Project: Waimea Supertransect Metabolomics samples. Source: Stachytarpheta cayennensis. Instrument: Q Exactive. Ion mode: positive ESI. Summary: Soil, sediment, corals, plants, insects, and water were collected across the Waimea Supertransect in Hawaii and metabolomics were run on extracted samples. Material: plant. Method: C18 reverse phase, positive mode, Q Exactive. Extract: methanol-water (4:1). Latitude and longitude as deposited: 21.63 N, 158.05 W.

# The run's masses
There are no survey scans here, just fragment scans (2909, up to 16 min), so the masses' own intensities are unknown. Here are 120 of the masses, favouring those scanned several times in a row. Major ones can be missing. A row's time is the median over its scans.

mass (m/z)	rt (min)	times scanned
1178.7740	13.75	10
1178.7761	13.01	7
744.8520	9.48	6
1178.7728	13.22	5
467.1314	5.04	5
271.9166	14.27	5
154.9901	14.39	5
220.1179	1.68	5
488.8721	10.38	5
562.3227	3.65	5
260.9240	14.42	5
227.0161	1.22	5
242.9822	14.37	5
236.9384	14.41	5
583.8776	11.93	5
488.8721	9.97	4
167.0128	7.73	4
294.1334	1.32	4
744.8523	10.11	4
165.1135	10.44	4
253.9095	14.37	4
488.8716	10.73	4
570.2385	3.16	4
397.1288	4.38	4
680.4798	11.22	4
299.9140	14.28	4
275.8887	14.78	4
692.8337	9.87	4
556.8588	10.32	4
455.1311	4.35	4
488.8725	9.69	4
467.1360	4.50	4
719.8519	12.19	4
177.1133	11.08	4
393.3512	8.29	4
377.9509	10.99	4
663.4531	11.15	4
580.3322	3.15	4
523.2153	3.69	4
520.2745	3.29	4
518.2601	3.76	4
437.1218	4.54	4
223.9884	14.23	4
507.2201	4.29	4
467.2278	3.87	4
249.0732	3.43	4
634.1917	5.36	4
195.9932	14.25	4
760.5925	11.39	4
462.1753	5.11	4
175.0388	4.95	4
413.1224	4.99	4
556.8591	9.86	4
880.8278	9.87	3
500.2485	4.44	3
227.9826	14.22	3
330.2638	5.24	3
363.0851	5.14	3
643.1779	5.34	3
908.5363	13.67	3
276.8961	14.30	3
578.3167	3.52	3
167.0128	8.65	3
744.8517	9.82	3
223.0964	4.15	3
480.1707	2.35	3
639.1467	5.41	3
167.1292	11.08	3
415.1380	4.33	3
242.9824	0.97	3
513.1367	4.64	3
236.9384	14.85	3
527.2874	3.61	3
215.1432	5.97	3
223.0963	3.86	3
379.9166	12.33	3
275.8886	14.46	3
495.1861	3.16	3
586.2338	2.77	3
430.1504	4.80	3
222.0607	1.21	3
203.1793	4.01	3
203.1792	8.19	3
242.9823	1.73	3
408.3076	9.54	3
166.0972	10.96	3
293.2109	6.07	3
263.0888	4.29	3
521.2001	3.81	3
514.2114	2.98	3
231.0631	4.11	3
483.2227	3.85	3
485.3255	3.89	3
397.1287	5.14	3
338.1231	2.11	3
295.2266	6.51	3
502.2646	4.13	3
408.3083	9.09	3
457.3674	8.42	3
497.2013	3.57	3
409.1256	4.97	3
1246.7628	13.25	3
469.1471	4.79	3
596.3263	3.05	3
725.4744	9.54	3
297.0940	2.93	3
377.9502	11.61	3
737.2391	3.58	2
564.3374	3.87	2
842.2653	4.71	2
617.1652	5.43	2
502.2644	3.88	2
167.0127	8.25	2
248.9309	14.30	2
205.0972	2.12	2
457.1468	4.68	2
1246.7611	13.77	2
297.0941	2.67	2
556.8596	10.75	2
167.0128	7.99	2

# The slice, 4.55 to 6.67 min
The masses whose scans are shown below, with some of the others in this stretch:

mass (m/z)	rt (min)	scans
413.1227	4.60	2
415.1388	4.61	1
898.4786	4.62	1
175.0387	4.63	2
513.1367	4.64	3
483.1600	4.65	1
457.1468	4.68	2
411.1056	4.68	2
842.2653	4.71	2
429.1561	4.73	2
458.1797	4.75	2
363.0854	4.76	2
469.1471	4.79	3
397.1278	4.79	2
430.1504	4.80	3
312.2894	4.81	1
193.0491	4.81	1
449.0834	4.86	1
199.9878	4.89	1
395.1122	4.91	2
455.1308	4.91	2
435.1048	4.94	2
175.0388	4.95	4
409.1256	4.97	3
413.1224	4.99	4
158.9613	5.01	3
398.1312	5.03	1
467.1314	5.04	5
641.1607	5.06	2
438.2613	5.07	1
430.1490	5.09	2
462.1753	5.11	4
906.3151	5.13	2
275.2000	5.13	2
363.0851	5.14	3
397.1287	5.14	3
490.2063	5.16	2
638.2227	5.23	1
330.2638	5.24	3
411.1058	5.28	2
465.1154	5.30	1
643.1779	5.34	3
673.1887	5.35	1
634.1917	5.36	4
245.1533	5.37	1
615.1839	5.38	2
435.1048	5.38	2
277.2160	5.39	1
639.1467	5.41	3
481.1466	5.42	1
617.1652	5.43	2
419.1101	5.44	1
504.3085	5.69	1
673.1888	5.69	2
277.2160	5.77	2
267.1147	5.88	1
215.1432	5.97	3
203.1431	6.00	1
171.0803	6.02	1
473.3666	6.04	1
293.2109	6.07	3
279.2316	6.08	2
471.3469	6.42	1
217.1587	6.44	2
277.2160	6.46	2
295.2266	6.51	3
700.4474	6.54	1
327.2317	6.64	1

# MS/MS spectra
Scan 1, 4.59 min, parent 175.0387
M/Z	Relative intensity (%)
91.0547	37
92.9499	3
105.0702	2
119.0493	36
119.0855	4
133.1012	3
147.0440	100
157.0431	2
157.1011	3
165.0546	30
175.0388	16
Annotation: Ion formula C10H7O3+; adduct and structure open. This scan alone may not settle the call.
Peak formulas, by exact mass:
  m/z 175.0388 C10H7O3+ precursor
  m/z 147.0440 C9H7O2+ loss of CO
  m/z 119.0493 C8H7O+ loss of C2O2
  m/z 91.0547 C7H7+ loss of C3O3

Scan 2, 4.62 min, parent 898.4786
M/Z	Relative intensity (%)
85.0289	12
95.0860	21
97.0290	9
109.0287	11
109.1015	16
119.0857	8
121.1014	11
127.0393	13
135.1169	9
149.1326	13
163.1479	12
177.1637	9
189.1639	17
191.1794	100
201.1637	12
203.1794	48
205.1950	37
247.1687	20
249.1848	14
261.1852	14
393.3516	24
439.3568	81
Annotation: Ion C45H72NO17+, likely [M+NH4]+ of C45H68O17; structure open.
Peak formulas, by exact mass:
  m/z 439.3568 C30H47O2+
  m/z 393.3516 C29H45+
  m/z 261.1852 C17H25O2+
  m/z 249.1848 C16H25O2+
  m/z 247.1687 C16H23O2+
  m/z 205.1950 C15H25+
  m/z 203.1794 C15H23+
  m/z 201.1637 C15H21+
  m/z 191.1794 C14H23+
  m/z 189.1639 C14H21+
  m/z 177.1637 C13H21+
  m/z 163.1479 C12H19+
  m/z 149.1326 C11H17+
  m/z 135.1169 C10H15+
  m/z 127.0393 C6H7O3+
  m/z 121.1014 C9H13+
  m/z 119.0857 C9H11+
  m/z 109.1015 C8H13+
  m/z 109.0287 C6H5O2+
  m/z 97.0290 C5H5O2+
  m/z 95.0860 C7H11+
  m/z 85.0289 C4H5O2+

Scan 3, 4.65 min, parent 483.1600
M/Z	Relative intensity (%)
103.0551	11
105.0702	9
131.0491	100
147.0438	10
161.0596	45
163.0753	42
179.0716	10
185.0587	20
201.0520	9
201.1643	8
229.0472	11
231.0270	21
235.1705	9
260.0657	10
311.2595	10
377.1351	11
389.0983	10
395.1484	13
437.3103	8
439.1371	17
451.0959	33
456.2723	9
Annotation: Ion C24H28NaO9+, likely [M+Na]+ of C24H28O9; structure open. This scan alone may not settle the call.
Possible structures for C24H28O9 [M+Na]+ (probability):
  COc1cc(C(O)C(COC(C)=O)Oc2ccc(C=CCOC(C)=O)cc2OC)ccc1O 36%
  COc1cc(C(O)C(COC(C)=O)Oc2ccc(C=CCOC(C)=O)cc2)cc(OC)c1O 3%
  none of these 61%
Peak formulas, by exact mass:
  m/z 439.1371 C22H24NaO8+ loss of C2H4O
  m/z 377.1351 C21H22NaO5+ loss of C3H6O4
  m/z 260.0657 C12H13NaO5+•
  m/z 235.1705 C15H23O2+
  m/z 231.0270 C10H8NaO5+
  m/z 229.0472 C11H10NaO4+
  m/z 201.1643 C15H21+
  m/z 201.0520 C10H10NaO3+
  m/z 163.0753 C10H11O2+
  m/z 161.0596 C10H9O2+
  m/z 147.0438 C9H7O2+
  m/z 131.0491 C9H7O+
  m/z 105.0702 C8H9+
  m/z 103.0551 C8H7+

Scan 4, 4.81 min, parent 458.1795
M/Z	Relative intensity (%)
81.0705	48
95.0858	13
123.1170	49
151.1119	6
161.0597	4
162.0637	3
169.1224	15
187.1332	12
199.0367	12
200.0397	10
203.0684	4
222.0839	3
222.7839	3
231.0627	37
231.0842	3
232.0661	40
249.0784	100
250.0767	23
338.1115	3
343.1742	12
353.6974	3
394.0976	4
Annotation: Best ion formula, uncertain: C24H28NO8+. This scan alone may not settle the call.
Peak formulas, by exact mass:
  m/z 249.0784 C16H11NO2+•
  m/z 200.0397 C4H10NO8+
  m/z 187.1332 C10H19O3+
  m/z 169.1224 C10H17O2+
  m/z 151.1119 C10H15O+
  m/z 123.1170 C9H15+
  m/z 95.0858 C7H11+
  m/z 81.0705 C6H9+

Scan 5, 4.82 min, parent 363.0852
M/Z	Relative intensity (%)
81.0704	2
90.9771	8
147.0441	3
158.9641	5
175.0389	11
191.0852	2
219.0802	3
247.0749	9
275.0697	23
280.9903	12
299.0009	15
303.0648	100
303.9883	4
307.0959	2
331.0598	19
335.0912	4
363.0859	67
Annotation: Best ion formula, uncertain: C21H15O6+.
Peak formulas, by exact mass:
  m/z 363.0859 C21H15O6+ precursor
  m/z 331.0598 C20H11O5+ loss of CH4O
  m/z 303.0648 C19H11O4+ loss of C2H4O2
  m/z 275.0697 C18H11O3+ loss of C3H4O3
  m/z 247.0749 C17H11O2+ loss of C4H4O4
  m/z 175.0389 C10H7O3+ loss of C11H8O3

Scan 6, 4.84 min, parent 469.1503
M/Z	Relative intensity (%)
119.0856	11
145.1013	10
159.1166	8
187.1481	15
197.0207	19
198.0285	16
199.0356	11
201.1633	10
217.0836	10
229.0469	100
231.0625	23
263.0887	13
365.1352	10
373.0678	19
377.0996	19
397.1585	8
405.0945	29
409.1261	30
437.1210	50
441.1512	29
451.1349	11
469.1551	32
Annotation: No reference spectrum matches. No formula scored well. By mass alone: 159.1166 C12H15+, 145.1013 C11H13+, 119.0856 C9H11+.

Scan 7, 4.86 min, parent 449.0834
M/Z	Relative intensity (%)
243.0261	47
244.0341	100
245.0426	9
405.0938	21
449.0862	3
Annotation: Best ion formula, uncertain: C22H18NaO9+. This ion alone may not settle the call.
Peak formulas, by exact mass:
  m/z 449.0862 C22H18NaO9+ precursor
  m/z 405.0938 C21H18NaO7+ loss of CO2
  m/z 245.0426 C11H10NaO5+
  m/z 244.0341 C11H9NaO5+•
  m/z 243.0261 C11H8NaO5+

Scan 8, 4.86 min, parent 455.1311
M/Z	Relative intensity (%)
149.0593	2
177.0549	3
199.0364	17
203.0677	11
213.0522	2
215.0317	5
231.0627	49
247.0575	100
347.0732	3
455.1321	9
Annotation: Ion C22H24NaO9+, likely [M+Na]+ of C22H24O9; structure open.
Peak formulas, by exact mass:
  m/z 455.1321 C22H24NaO9+ precursor
  m/z 247.0575 C11H12NaO5+
  m/z 231.0627 C11H12NaO4+
  m/z 215.0317 C10H8NaO4+
  m/z 203.0677 C10H12NaO3+
  m/z 199.0364 C10H8NaO3+

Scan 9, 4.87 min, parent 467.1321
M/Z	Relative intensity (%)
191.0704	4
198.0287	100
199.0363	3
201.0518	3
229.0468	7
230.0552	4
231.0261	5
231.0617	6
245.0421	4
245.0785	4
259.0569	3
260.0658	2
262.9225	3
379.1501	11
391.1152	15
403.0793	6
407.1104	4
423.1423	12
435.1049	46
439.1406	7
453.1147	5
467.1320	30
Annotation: Ion C23H24NaO9+, likely [M+Na]+ of C23H24O9; structure open.
Peak formulas, by exact mass:
  m/z 467.1320 C23H24NaO9+ precursor
  m/z 453.1147 C22H22NaO9+ loss of CH2
  m/z 435.1049 C22H20NaO8+ loss of CH4O
  m/z 423.1423 C22H24NaO7+ loss of CO2
  m/z 407.1104 C21H20NaO7+ loss of C2H4O2
  m/z 391.1152 C21H20NaO6+ loss of C2H4O3
  m/z 245.0421 C11H10NaO5+
  m/z 231.0261 C10H8NaO5+
  m/z 229.0468 C11H10NaO4+
  m/z 198.0287 C10H7NaO3+•

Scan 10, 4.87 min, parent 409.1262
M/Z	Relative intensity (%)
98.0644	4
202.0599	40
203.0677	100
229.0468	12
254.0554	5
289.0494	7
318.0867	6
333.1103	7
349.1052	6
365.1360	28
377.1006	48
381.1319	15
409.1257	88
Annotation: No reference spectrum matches. Ranked ion formulas (unconfirmed): C21H22NaO7+ 0.30; C18H26KO8+ 0.10. Precursor loses CO to 381.1319, CH4O to 377.1006, CO2 to 365.1360.

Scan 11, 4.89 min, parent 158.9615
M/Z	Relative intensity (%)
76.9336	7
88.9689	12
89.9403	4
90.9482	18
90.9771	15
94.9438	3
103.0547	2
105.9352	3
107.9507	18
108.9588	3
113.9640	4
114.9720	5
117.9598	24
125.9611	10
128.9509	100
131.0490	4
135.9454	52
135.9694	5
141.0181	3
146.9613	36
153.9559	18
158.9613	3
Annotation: Likely salt cluster ion.

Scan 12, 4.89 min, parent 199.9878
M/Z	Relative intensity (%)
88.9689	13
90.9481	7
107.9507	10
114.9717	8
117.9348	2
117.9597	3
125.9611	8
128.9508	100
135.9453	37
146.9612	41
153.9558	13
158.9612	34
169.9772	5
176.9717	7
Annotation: Likely inorganic or metal-containing ion.

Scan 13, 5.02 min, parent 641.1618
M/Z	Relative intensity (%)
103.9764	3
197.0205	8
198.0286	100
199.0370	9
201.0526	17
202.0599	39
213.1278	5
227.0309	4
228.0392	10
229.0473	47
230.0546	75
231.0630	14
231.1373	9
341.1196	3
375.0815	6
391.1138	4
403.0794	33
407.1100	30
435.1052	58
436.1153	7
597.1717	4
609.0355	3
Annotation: Best ion formula, uncertain: C33H30NaO12+. This ion alone may not settle the call.
Peak formulas, by exact mass:
  m/z 435.1052 C22H20NaO8+
  m/z 407.1100 C21H20NaO7+
  m/z 403.0794 C21H16NaO7+
  m/z 231.1373 C15H19O2+
  m/z 231.0630 C11H12NaO4+
  m/z 230.0546 C11H11NaO4+•
  m/z 229.0473 C11H10NaO4+
  m/z 227.0309 C11H8NaO4+
  m/z 213.1278 C15H17O+
  m/z 202.0599 C10H11NaO3+•
  m/z 201.0526 C10H10NaO3+
  m/z 199.0370 C10H8NaO3+
  m/z 198.0286 C10H7NaO3+•
  m/z 197.0205 C10H6NaO3+

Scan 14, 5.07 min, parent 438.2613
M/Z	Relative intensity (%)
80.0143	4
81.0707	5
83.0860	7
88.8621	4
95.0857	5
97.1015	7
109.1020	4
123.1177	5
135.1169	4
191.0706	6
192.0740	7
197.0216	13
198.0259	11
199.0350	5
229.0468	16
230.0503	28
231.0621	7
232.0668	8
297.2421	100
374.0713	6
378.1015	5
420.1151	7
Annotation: Fragments are those of a lysophosphatidylethanolamine. Mass fits LPE 15:1, C20H40NO7P, as [M+H]+. The chain is known only by its carbons and double bonds.
Peak formulas, by exact mass:
  m/z 297.2421 C18H33O3+ loss of C2H8NO4P
  m/z 229.0468 C6H14O7P+
  m/z 197.0216 C5H10O6P+
  m/z 191.0706 C11H11O3+
  m/z 135.1169 C10H15+
  m/z 123.1177 C9H15+
  m/z 109.1020 C8H13+
  m/z 97.1015 C7H13+
  m/z 95.0857 C7H11+
  m/z 83.0860 C6H11+
  m/z 81.0707 C6H9+

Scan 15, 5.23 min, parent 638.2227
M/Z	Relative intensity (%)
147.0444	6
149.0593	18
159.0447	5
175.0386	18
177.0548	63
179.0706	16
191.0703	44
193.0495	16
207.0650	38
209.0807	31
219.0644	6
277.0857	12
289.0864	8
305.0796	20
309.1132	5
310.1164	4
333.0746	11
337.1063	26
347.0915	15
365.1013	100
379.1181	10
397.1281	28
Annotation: Ion C33H36NO12+, likely [M+NH4]+ of C33H32O12; structure open.
Peak formulas, by exact mass:
  m/z 397.1281 C22H21O7+
  m/z 379.1181 C22H19O6+
  m/z 365.1013 C21H17O6+
  m/z 347.0915 C21H15O5+
  m/z 337.1063 C20H17O5+
  m/z 309.1132 C19H17O4+
  m/z 289.0864 C19H13O3+
  m/z 277.0857 C18H13O3+
  m/z 209.0807 C11H13O4+
  m/z 207.0650 C11H11O4+
  m/z 193.0495 C10H9O4+
  m/z 191.0703 C11H11O3+
  m/z 179.0706 C10H11O3+
  m/z 177.0548 C10H9O3+
  m/z 175.0386 C10H7O3+
  m/z 159.0447 C10H7O2+
  m/z 149.0593 C9H9O2+
  m/z 147.0444 C9H7O2+

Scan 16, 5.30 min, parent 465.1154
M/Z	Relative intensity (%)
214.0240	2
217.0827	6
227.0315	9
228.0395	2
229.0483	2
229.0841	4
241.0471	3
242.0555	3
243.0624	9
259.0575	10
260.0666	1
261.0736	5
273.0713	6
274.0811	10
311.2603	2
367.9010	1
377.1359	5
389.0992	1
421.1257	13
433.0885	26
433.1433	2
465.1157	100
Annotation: Ion C23H22NaO9+, likely [M+Na]+ of C23H22O9; structure open.
Peak formulas, by exact mass:
  m/z 465.1157 C23H22NaO9+ precursor
  m/z 433.0885 C22H18NaO8+ loss of CH4O
  m/z 421.1257 C22H22NaO7+ loss of CO2
  m/z 389.0992 C21H18NaO6+ loss of C2H4O3
  m/z 377.1359 C21H22NaO5+ loss of C2O4
  m/z 274.0811 C13H15NaO5+•
  m/z 261.0736 C12H14NaO5+
  m/z 259.0575 C12H12NaO5+
  m/z 243.0624 C12H12NaO4+
  m/z 242.0555 C12H11NaO4+•
  m/z 241.0471 C12H10NaO4+
  m/z 229.0841 C12H14NaO3+
  m/z 229.0483 C11H10NaO4+
  m/z 227.0315 C11H8NaO4+

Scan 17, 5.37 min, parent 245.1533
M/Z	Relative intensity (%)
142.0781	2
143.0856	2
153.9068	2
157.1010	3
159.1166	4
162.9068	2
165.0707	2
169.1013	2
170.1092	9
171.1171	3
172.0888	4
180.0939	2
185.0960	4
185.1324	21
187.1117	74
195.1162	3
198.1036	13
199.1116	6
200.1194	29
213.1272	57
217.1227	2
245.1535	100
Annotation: Ion formula C16H21O2+; adduct and structure open.
Peak formulas, by exact mass:
  m/z 245.1535 C16H21O2+ precursor
  m/z 213.1272 C15H17O+ loss of CH4O
  m/z 200.1194 C14H16O+•
  m/z 199.1116 C14H15O+ loss of C2H6O
  m/z 198.1036 C14H14O+•
  m/z 195.1162 C15H15+
  m/z 187.1117 C13H15O+ loss of C3H6O
  m/z 185.1324 C14H17+ loss of C2H4O2
  m/z 185.0960 C13H13O+ loss of C3H8O
  m/z 170.1092 C13H14+•
  m/z 159.1166 C12H15+ loss of C4H6O2
  m/z 157.1010 C12H13+ loss of C4H8O2

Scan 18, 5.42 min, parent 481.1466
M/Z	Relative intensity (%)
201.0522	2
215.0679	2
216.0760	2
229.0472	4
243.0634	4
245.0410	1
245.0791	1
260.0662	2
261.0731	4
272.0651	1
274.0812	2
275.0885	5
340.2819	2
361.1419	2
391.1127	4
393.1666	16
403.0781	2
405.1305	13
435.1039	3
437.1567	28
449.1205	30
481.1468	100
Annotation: Ion C24H26NaO9+, likely [M+Na]+ of C24H26O9; structure open.
Peak formulas, by exact mass:
  m/z 481.1468 C24H26NaO9+ precursor
  m/z 449.1205 C23H22NaO8+ loss of CH4O
  m/z 437.1567 C23H26NaO7+ loss of CO2
  m/z 435.1039 C22H20NaO8+ loss of C2H6O
  m/z 405.1305 C22H22NaO6+ loss of C2H4O3
  m/z 393.1666 C22H26NaO5+ loss of C2O4
  m/z 361.1419 C21H22NaO4+ loss of C3H4O5
  m/z 275.0885 C13H16NaO5+
  m/z 261.0731 C12H14NaO5+
  m/z 245.0791 C12H14NaO4+
  m/z 243.0634 C12H12NaO4+
  m/z 229.0472 C11H10NaO4+
  m/z 215.0679 C11H12NaO3+
  m/z 201.0522 C10H10NaO3+

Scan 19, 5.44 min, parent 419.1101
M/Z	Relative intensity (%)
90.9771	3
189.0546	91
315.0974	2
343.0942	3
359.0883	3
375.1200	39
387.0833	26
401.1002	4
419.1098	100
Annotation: Ion C22H20NaO7+, likely [M+Na]+ of C22H20O7; structure open.
Peak formulas, by exact mass:
  m/z 419.1098 C22H20NaO7+ precursor
  m/z 387.0833 C21H16NaO6+ loss of CH4O
  m/z 375.1200 C21H20NaO5+ loss of CO2
  m/z 189.0546 C11H9O3+

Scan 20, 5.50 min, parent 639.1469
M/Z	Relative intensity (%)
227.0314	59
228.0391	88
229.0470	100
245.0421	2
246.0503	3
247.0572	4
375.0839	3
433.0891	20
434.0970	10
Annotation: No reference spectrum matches. Ranked ion formulas (unconfirmed): C33H28NaO12+ 0.51. Top candidate: [M+Na]+ of C33H28O12. Under C33H28NaO12+: assigned product ions: 433.0891 C22H18NaO8+, 247.0572 C11H12NaO5+, 229.0470 C11H10NaO4+, 227.0314 C11H8NaO4+.

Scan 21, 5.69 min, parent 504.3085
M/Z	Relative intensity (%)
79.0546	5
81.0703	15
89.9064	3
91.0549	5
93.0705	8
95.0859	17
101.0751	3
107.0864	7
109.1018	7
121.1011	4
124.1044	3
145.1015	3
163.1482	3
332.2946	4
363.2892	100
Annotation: lysophosphatidylethanolamine; LPE 20:3; C25H46NO7P; [M+H]+. Double-bond position and branching are not determined.
Peak formulas, by exact mass:
  m/z 363.2892 C23H39O3+ loss of C2H8NO4P
  m/z 121.1011 C9H13+
  m/z 109.1018 C8H13+
  m/z 107.0864 C8H11+
  m/z 95.0859 C7H11+
  m/z 93.0705 C7H9+
  m/z 91.0549 C7H7+
  m/z 81.0703 C6H9+
  m/z 79.0546 C6H7+

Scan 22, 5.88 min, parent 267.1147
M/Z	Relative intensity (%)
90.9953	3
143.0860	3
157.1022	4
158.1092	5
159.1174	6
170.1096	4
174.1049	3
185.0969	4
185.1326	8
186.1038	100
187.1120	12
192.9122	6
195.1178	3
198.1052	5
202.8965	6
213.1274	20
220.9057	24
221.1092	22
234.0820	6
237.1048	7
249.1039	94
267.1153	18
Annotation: Best ion formula, uncertain: C15H20ClO2+.
Possible structures for C15H19ClO2 [M+H]+ (probability):
  Pterosin K, Cc1cc2c(c(C)c1CCCl)C(=O)C(C)(CO)C2 22%
  Cc1cc2c(c(C)c1CCCl)C(=O)C(C)(C)C2O 12%
  none of these 66%
Peak formulas, by exact mass:
  m/z 267.1153 C15H20ClO2+ precursor
  m/z 249.1039 C15H18ClO+ loss of H2O
  m/z 237.1048 C14H18ClO+ loss of CH2O
  m/z 221.1092 C14H18Cl+ loss of CH2O2
  m/z 213.1274 C15H17O+
  m/z 187.1120 C13H15O+ loss of C2H5ClO
  m/z 186.1038 C13H14O+•
  m/z 185.1326 C14H17+ loss of CH3ClO2
  m/z 185.0969 C13H13O+
  m/z 159.1174 C12H15+ loss of C3H5ClO2
  m/z 157.1022 C12H13+ loss of C3H7ClO2

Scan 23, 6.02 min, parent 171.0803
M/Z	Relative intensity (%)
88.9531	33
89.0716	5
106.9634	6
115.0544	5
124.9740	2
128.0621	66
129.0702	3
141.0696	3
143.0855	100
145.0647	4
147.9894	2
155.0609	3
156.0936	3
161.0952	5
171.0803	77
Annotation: Ion formula C12H11O+; adduct and structure open.
Peak formulas, by exact mass:
  m/z 171.0803 C12H11O+ precursor
  m/z 143.0855 C11H11+ loss of CO
  m/z 128.0621 C10H8+•
  m/z 115.0544 C9H7+ loss of C3H4O

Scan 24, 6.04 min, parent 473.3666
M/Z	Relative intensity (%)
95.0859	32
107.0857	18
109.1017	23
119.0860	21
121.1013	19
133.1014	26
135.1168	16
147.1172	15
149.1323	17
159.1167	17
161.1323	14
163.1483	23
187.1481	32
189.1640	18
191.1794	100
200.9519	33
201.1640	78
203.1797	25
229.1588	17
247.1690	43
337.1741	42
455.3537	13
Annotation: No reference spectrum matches. Ranked ion formulas (unconfirmed): C27H53O4S+ 0.17. By mass alone: 163.1483 C12H19+, 161.1323 C12H17+, 159.1167 C12H15+, 149.1323 C11H17+, 147.1172 C11H15+, 135.1168 C10H15+, 133.1014 C10H13+, 121.1013 C9H13+, 119.0860 C9H11+, 109.1017 C8H13+, 107.0857 C8H11+, 95.0859 C7H11+.

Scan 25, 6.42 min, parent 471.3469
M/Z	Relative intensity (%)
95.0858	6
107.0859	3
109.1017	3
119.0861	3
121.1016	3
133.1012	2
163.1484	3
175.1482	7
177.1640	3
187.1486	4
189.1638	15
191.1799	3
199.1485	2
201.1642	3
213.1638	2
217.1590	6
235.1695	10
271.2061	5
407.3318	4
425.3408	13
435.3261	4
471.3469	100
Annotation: Tentative: enoxolone (C30H46O4, [M+H]+), CC1(C(=O)O)CCC2(C)CCC3(C)C(=CC(=O)C4C5(C)CCC(O)C(C)(C)C5CCC43C)C2C1, or a close isomer. Ambiguous: CC1(C(=O)O)CCC2(C)CCC3(C)C(=C2C1)CC(=O)C1C2(C)CCC(O)C(C)(C)C2CCC13C fits too.
Peak formulas, by exact mass:
  m/z 471.3469 C30H47O4+ precursor
  m/z 435.3261 C30H43O2+ loss of 2 H2O
  m/z 425.3408 C29H45O2+ loss of CH2O2
  m/z 407.3318 C29H43O+ loss of CH2O2 + H2O
  m/z 271.2061 C19H27O+
  m/z 235.1695 C15H23O2+
  m/z 217.1590 C15H21O+
  m/z 199.1485 C15H19+
  m/z 191.1799 C14H23+
  m/z 189.1638 C14H21+
  m/z 177.1640 C13H21+
  m/z 175.1482 C13H19+
  m/z 133.1012 C10H13+
  m/z 121.1016 C9H13+
  m/z 119.0861 C9H11+
  m/z 109.1017 C8H13+
  m/z 107.0859 C8H11+
  m/z 95.0858 C7H11+

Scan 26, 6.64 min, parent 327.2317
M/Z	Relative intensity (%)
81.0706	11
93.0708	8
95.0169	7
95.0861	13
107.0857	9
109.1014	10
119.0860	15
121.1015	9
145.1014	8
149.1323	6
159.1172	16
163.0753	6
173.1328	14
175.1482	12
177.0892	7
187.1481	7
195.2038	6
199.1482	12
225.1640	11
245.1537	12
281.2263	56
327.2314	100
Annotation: Ion formula C22H31O2+; adduct and structure open.
Peak formulas, by exact mass:
  m/z 327.2314 C22H31O2+ precursor
  m/z 281.2263 C21H29+ loss of CH2O2
  m/z 245.1537 C16H21O2+ loss of C6H10
  m/z 225.1640 C17H21+ loss of C5H10O2
  m/z 199.1482 C15H19+ loss of C7H12O2
  m/z 187.1481 C14H19+ loss of C8H12O2
  m/z 175.1482 C13H19+ loss of C9H12O2
  m/z 173.1328 C13H17+ loss of C9H14O2
  m/z 163.0753 C10H11O2+ loss of C12H20
  m/z 159.1172 C12H15+ loss of C10H16O2
  m/z 149.1323 C11H17+ loss of C11H14O2
  m/z 145.1014 C11H13+ loss of C11H18O2
  m/z 121.1015 C9H13+
  m/z 119.0860 C9H11+
  m/z 109.1014 C8H13+
  m/z 107.0857 C8H11+
  m/z 95.0861 C7H11+
  m/z 93.0708 C7H9+
  m/z 81.0706 C6H9+

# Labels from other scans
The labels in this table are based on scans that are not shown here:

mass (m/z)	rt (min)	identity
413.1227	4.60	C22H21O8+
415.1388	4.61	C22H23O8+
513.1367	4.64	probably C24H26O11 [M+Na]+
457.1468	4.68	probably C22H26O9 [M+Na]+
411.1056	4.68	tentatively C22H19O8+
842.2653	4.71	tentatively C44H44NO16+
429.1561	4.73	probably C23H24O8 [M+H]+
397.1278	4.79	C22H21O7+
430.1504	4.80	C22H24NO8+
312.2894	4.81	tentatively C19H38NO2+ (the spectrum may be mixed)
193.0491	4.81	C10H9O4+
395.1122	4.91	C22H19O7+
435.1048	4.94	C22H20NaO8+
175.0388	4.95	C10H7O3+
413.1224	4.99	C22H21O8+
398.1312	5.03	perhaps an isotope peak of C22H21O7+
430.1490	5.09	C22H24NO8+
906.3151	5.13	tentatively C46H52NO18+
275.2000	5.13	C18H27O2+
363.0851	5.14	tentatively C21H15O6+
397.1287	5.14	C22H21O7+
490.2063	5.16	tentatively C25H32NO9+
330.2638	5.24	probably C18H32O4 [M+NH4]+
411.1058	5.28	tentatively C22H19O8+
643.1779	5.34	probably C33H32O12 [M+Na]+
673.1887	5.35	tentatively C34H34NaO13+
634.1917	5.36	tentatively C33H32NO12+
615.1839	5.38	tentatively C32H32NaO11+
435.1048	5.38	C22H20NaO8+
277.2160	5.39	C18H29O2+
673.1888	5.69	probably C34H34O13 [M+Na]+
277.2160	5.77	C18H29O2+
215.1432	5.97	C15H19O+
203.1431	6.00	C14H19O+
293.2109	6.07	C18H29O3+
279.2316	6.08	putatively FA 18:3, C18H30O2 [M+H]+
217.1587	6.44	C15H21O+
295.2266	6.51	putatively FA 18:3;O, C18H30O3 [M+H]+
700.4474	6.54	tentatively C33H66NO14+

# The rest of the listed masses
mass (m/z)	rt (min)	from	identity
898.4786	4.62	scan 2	probably C45H68O17 [M+NH4]+
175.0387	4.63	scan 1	probably C10H7O3+
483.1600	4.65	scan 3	probably C24H28O9 [M+Na]+
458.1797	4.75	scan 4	tentatively C24H28NO8+
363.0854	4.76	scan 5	tentatively C21H15O6+
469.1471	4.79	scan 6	no label
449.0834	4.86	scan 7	tentatively C22H18NaO9+
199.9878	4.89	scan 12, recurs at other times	probably an inorganic or metal-containing ion (perhaps background, or a peak's tail)
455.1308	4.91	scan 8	probably C22H24O9 [M+Na]+
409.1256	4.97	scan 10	no label
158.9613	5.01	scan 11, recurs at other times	probably a salt cluster ion (perhaps background, or a peak's tail)
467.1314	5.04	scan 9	probably C23H24O9 [M+Na]+
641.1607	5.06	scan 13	tentatively C33H30NaO12+
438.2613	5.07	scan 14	LPE 15:1, C20H40NO7P [M+H]+
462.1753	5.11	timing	probably [M+NH4]+ of the molecule that gives 467.1314 (C23H24O9)
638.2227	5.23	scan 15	probably C33H32O12 [M+NH4]+
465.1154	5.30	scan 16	probably C23H22O9 [M+Na]+
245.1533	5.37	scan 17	C16H21O2+
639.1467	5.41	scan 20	no label
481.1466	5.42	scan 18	probably C24H26O9 [M+Na]+
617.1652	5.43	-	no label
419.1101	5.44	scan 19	probably C22H20O7 [M+Na]+
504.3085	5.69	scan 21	LPE 20:3, C25H46NO7P [M+H]+
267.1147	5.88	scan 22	tentatively C15H20ClO2+
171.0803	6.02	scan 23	C12H11O+
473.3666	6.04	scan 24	no label
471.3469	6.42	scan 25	tentatively enoxolone or an isomer, C30H46O4 [M+H]+
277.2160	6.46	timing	probably [M+H-H2O]+ of the molecule that gives 295.2266 (putatively FA 18:3;O)
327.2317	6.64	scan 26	C22H31O2+

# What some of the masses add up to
- At 5.04 min, 2 masses probably come from one molecule, C23H24O9: 467.1314 [M+Na]+ and 462.1753 [M+NH4]+.
- At 6.51 min, 2 masses probably come from one molecule, putatively FA 18:3;O (C18H30O3): 295.2266 [M+H]+ and 277.2160 [M+H-H2O]+.